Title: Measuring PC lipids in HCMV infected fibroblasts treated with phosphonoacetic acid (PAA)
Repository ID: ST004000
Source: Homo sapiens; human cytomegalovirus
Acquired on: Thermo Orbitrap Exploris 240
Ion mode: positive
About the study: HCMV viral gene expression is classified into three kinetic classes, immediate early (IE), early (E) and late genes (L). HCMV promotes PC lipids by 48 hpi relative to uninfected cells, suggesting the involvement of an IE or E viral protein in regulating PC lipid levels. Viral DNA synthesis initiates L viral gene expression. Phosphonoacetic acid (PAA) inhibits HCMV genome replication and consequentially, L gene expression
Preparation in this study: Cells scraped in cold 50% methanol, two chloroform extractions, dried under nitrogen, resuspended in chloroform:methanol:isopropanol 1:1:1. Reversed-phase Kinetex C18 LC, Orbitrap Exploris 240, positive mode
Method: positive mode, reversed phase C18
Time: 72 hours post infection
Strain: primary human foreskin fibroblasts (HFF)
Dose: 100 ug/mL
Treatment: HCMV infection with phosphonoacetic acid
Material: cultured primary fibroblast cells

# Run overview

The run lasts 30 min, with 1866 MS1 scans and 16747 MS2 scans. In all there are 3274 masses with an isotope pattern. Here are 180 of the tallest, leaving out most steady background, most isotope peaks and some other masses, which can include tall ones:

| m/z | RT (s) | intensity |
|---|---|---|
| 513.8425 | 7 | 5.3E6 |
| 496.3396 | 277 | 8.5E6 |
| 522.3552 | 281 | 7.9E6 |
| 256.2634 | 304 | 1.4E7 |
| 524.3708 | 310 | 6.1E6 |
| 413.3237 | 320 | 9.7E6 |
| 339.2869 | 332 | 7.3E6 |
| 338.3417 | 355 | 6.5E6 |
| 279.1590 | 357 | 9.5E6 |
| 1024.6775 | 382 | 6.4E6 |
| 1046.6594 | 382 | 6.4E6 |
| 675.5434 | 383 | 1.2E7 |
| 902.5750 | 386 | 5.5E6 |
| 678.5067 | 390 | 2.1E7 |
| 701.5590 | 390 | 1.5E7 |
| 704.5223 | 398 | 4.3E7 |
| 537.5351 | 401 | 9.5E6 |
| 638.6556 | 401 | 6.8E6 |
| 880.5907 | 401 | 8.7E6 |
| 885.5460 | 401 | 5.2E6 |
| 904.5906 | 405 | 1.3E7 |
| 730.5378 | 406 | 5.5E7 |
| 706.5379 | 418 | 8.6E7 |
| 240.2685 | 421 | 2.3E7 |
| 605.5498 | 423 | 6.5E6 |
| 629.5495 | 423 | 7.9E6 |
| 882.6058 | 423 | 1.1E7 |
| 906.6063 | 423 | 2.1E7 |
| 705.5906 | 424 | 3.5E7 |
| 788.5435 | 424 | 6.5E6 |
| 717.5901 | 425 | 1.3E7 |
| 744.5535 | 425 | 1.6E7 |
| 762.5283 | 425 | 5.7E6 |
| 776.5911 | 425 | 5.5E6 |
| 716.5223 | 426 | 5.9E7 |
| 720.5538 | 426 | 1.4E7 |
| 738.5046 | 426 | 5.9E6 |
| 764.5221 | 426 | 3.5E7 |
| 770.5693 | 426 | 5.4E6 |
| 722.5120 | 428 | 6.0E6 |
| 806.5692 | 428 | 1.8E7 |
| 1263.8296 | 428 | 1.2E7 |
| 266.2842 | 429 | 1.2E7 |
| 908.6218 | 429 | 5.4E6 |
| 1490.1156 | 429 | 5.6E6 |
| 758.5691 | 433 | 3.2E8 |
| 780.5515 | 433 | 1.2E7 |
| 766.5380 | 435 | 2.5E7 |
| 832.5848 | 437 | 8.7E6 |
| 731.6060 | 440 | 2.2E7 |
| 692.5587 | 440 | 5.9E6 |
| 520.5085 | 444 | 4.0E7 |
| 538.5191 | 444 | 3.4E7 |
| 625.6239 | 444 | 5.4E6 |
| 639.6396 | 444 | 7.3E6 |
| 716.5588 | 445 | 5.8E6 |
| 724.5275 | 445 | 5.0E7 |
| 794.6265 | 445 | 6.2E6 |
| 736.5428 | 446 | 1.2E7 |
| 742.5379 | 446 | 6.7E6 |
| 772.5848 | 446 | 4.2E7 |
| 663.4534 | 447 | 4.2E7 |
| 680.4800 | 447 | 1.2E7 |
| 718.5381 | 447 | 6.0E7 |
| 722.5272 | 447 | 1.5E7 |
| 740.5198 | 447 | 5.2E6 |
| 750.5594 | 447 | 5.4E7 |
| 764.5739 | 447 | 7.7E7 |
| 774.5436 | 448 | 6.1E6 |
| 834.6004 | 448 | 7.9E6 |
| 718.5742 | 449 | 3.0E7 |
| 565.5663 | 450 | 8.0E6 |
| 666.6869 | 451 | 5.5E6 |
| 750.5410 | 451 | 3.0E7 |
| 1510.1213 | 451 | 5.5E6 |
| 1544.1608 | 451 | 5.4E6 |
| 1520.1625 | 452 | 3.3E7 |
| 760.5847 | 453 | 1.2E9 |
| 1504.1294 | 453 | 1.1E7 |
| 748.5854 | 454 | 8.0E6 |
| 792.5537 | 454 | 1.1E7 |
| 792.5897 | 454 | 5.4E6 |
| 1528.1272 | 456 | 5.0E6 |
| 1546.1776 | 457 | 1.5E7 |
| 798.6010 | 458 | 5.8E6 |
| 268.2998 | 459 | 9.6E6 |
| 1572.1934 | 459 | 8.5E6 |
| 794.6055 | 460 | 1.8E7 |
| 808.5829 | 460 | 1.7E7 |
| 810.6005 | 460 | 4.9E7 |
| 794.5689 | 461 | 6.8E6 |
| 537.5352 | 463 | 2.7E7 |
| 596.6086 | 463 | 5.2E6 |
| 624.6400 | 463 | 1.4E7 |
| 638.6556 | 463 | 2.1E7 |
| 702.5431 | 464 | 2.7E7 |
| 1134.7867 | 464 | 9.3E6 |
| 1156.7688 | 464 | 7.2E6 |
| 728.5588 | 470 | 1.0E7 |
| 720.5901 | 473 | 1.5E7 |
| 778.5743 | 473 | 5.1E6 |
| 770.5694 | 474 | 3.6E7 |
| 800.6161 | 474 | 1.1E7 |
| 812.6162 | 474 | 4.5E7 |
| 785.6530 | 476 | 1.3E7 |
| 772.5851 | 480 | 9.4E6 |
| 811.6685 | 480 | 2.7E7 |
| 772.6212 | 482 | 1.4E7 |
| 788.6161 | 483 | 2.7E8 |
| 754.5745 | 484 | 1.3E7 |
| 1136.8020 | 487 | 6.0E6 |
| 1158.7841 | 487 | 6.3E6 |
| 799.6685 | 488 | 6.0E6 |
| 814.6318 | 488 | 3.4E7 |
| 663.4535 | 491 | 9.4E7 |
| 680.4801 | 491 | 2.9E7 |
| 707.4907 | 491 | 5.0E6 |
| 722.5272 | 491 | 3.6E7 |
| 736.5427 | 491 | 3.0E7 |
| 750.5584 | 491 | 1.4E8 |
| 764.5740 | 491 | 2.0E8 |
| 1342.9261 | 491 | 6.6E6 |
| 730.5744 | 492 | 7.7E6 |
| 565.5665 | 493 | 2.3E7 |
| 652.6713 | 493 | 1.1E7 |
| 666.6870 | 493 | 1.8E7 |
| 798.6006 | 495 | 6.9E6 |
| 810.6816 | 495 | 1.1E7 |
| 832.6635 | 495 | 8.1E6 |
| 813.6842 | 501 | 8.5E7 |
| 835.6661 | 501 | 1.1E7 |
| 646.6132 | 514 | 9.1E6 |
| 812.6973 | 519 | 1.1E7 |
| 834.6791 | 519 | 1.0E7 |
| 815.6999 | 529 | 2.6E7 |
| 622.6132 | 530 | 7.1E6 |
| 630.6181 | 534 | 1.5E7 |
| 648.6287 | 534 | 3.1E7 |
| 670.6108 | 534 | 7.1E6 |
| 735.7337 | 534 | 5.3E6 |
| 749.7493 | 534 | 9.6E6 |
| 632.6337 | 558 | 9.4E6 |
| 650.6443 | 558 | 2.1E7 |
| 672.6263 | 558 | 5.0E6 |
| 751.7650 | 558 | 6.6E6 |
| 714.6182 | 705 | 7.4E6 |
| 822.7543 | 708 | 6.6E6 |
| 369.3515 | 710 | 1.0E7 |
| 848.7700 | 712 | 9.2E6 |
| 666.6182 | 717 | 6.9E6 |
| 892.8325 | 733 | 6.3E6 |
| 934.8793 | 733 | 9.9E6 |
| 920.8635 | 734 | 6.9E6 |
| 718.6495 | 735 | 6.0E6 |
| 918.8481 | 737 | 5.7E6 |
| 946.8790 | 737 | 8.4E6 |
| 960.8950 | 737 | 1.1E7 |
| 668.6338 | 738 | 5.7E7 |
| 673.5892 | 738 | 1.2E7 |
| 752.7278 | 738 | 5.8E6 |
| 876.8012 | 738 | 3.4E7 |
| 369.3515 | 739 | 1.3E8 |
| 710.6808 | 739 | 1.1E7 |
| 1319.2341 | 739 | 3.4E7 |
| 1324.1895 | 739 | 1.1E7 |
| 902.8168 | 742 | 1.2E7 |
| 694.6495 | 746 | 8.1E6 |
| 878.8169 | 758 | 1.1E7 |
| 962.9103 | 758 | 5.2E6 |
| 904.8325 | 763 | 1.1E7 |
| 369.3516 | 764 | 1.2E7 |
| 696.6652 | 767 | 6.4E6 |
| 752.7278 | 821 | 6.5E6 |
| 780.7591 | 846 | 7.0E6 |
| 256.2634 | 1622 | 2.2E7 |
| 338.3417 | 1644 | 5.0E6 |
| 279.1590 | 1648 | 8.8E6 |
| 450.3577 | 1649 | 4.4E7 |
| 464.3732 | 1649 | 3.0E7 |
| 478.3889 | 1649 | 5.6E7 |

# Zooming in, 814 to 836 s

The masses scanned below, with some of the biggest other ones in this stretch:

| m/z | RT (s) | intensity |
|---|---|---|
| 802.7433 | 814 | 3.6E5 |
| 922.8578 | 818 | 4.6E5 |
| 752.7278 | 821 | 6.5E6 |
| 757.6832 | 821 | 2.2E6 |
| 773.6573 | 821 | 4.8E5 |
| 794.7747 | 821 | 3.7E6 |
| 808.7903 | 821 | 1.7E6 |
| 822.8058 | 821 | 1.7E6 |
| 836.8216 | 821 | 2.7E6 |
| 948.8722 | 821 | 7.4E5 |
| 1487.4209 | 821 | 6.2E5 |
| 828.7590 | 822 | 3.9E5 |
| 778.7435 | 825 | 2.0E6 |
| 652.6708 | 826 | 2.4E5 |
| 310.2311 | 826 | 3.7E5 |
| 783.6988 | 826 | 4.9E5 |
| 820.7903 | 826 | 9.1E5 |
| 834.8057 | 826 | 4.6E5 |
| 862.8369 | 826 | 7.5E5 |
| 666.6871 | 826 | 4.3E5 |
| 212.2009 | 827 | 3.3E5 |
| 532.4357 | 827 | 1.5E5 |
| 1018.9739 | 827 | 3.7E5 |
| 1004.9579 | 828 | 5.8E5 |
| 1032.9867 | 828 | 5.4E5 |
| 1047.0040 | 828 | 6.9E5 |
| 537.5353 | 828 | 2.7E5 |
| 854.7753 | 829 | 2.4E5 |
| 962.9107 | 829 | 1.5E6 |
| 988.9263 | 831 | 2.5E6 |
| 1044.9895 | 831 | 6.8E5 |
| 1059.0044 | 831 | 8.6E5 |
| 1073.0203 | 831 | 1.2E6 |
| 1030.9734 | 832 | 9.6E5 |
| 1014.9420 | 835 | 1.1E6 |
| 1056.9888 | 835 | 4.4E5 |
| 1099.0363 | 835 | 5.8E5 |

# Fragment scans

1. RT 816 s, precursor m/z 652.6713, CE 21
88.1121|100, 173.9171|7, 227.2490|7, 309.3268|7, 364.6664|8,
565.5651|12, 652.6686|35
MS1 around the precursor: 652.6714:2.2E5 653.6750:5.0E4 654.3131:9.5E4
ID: Tentative formulas, best first: C41H86N3O2+ 0.36.

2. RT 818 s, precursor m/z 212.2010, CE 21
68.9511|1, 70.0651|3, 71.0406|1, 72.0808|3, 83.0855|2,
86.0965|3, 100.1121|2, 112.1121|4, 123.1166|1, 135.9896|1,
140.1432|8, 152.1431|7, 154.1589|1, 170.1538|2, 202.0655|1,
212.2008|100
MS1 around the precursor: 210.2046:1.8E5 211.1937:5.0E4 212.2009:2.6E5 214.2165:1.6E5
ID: The ion is C13H26NO+.
Peaks: m/z 70.0651 C4H8N+; m/z 72.0808 C4H10N+; m/z 83.0855 C6H11+; m/z 86.0965 C5H12N+; m/z 100.1121 C6H14N+; m/z 112.1121 C7H14N+; m/z 123.1166 C9H15+ (loss of C4H11NO); m/z 140.1432 C9H18N+ (loss of C4H8O); m/z 152.1431 C10H18N+ (loss of C3H8O); m/z 154.1589 C10H20N+ (loss of C3H6O); m/z 170.1538 C10H20NO+ (loss of C3H6); m/z 212.2008 C13H26NO+ (precursor)

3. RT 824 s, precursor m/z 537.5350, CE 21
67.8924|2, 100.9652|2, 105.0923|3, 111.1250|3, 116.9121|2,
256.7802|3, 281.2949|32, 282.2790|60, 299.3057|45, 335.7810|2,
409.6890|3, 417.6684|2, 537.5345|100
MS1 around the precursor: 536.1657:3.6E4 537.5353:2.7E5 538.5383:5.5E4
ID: Likely N-[2-(hexadecanoylamino)ethyl]hexadecanamide, CCCCCCCCCCCCCCCC(=O)NCCNC(=O)CCCCCCCCCCCCCCC or a close isomer (C34H68N2O2, [M+H]+). Likely class: Fatty Acyls.
Peaks: m/z 281.2949 C18H37N2+; m/z 282.2790 C18H36NO+; m/z 299.3057 C18H39N2O+; m/z 537.5345 C34H69N2O2+ (precursor)

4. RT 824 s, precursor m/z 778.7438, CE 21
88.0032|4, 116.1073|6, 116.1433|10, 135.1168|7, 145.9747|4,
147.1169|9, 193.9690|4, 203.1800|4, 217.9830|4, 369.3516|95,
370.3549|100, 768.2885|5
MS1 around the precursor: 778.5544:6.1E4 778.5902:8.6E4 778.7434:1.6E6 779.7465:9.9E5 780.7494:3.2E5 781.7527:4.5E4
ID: The ion is C53H96NO2+. Much of the strong signal is not assigned to this ion.

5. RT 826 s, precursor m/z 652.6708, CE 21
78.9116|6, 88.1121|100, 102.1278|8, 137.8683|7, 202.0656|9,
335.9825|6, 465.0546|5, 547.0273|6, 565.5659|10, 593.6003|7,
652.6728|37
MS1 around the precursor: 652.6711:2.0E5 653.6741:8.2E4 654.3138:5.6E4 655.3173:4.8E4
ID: Tentative formulas, best first: C41H86N3O2+ 0.34.

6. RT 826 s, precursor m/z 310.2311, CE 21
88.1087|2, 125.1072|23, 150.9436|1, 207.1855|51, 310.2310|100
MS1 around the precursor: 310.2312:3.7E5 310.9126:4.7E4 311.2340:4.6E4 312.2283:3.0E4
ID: Ion formula probably C17H32N3S+. This scan alone may not settle the call.
Chance of each structure for C17H31N3S [M+H]+: N,N'-dicyclohexylthiomorpholine-4-carboximidamide, C1CCC(N=C(NC2CCCCC2)N2CCSCC2)CC1: 0.18; something else: 0.82
Peaks: m/z 125.1072 C7H13N2+; m/z 207.1855 C13H23N2+; m/z 310.2310 C17H32N3S+ (precursor)

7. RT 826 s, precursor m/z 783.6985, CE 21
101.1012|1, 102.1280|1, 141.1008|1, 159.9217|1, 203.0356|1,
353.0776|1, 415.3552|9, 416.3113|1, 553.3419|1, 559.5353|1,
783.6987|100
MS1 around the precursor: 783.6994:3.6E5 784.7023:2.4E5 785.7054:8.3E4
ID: Tentatively the lipid CE 26:2 (C53H92O2, [M+Na]+). Another ion of the same compound would help confirm this.
Peaks: m/z 415.3552 C26H48NaO2+; m/z 783.6987 C53H92NaO2+ (precursor)

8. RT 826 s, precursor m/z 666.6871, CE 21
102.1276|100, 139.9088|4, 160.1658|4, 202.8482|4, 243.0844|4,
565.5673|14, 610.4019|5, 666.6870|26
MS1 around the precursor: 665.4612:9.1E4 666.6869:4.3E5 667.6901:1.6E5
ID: Tentative formulas, best first: C42H88N3O2+ 0.45.

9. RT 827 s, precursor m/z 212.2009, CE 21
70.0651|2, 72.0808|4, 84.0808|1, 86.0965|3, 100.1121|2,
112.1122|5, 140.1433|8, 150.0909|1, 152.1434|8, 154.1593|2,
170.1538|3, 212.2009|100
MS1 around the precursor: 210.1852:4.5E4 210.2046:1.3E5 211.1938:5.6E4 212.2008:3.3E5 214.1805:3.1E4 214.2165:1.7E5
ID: The ion is C13H26NO+.
Peaks: m/z 70.0651 C4H8N+; m/z 72.0808 C4H10N+; m/z 84.0808 C5H10N+; m/z 86.0965 C5H12N+; m/z 100.1121 C6H14N+; m/z 112.1122 C7H14N+; m/z 140.1433 C9H18N+ (loss of C4H8O); m/z 152.1434 C10H18N+ (loss of C3H8O); m/z 154.1593 C10H20N+ (loss of C3H6O); m/z 170.1538 C10H20NO+ (loss of C3H6); m/z 212.2009 C13H26NO+ (precursor)

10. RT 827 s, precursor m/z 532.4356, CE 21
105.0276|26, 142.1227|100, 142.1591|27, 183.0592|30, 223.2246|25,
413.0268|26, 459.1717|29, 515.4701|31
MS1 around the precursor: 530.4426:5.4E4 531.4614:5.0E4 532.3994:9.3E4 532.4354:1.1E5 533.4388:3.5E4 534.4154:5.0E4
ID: Unassigned.

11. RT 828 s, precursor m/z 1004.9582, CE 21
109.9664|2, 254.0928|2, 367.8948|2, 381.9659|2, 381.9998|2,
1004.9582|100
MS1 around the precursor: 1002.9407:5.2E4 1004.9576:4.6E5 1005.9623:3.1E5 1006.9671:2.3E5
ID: Ion formula probably C64H126NO6+. This scan alone may not settle the call.

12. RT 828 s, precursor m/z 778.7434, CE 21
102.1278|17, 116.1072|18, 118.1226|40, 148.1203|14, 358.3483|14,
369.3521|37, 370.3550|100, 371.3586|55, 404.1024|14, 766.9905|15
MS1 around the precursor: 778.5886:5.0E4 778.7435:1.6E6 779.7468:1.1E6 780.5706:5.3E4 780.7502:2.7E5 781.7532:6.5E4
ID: Comes out with scan 7, and the two masses fit one molecule, C53H92O2, as [M+Na]+ there and [M+NH4]+ here. So this ion is probably C53H96NO2+.

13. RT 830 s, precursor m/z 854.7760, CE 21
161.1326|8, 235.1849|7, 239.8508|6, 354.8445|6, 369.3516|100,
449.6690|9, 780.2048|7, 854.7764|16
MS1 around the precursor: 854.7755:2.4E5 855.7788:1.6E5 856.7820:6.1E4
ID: Tentatively the lipid CE 32:6 (C59H96O2, [M+NH4]+). This scan alone may not settle the call.
Peaks: m/z 161.1326 C12H17+; m/z 369.3516 C27H45+; m/z 854.7764 C59H100NO2+ (precursor)

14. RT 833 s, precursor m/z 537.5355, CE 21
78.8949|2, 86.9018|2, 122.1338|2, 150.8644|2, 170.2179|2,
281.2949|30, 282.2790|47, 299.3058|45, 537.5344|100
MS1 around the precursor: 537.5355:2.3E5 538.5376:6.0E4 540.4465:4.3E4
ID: Likely N-[2-(hexadecanoylamino)ethyl]hexadecanamide, CCCCCCCCCCCCCCCC(=O)NCCNC(=O)CCCCCCCCCCCCCCC or a close isomer (C34H68N2O2, [M+H]+). Likely class: Fatty Acyls.
Peaks: m/z 281.2949 C18H37N2+; m/z 282.2790 C18H36NO+; m/z 299.3058 C18H39N2O+; m/z 537.5344 C34H69N2O2+ (precursor)

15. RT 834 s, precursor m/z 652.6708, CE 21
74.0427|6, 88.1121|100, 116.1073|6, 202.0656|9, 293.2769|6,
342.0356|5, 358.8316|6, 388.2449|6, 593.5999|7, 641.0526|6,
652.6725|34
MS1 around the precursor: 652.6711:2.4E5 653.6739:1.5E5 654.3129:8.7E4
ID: Tentative formulas, best first: C41H86N3O2+ 0.16.

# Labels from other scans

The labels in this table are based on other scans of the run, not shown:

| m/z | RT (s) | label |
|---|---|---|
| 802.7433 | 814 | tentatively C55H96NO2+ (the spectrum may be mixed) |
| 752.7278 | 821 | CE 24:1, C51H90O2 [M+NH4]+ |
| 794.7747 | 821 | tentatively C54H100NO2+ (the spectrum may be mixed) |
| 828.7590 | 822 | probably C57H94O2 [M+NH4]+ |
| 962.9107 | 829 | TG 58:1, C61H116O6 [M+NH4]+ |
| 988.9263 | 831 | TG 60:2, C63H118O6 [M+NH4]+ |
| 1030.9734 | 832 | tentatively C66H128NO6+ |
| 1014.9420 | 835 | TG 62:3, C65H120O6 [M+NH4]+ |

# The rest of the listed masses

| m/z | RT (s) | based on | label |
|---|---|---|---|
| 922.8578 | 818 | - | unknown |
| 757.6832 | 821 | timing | probably [M+Na]+ of the molecule that gives 752.7278 (CE 24:1) |
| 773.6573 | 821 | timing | probably [M+K]+ of the molecule that gives 752.7278 (CE 24:1) |
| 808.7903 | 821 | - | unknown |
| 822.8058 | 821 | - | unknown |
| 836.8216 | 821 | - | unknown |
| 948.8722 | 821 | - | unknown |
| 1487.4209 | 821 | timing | probably [2M+NH4]+ of the molecule that gives 752.7278 (CE 24:1) |
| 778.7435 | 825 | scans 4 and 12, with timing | probably [M+NH4]+ of the molecule that gives 783.6988 (tentatively CE 26:2) |
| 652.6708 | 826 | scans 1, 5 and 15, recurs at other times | unknown (perhaps background, or a peak's tail) |
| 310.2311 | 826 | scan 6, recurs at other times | tentatively C17H32N3S+ (perhaps background, or a peak's tail) |
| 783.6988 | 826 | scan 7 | tentatively CE 26:2, C53H92O2 [M+Na]+ |
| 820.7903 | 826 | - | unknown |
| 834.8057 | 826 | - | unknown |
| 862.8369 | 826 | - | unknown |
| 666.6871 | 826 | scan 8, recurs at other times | unknown (perhaps background, or a peak's tail) |
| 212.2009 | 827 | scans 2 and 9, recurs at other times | C13H26NO+ (perhaps background, or a peak's tail) |
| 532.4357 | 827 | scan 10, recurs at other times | unknown (perhaps background, or a peak's tail) |
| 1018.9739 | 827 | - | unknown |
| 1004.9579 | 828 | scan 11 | tentatively C64H126NO6+ |
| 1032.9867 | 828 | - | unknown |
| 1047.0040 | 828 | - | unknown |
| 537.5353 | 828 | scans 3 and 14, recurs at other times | likely N-[2-(hexadecanoylamino)ethyl]hexadecanamide or an isomer, C34H68N2O2 [M+H]+, usually a lab contaminant (perhaps background, or a peak's tail) |
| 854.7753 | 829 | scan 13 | tentatively CE 32:6, C59H96O2 [M+NH4]+ |
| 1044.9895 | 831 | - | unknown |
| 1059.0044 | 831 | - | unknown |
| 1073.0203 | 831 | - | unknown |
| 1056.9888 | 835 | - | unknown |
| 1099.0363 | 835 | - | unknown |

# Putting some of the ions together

- At 821 s, 4 masses probably come from one molecule, CE 24:1 (C51H90O2): 752.7278 [M+NH4]+, 757.6832 [M+Na]+, 773.6573 [M+K]+ and 1487.4209 [2M+NH4]+.
- At 826 s, 2 masses probably come from one molecule, tentatively CE 26:2 (C53H92O2): 783.6988 [M+Na]+ and 778.7435 [M+NH4]+.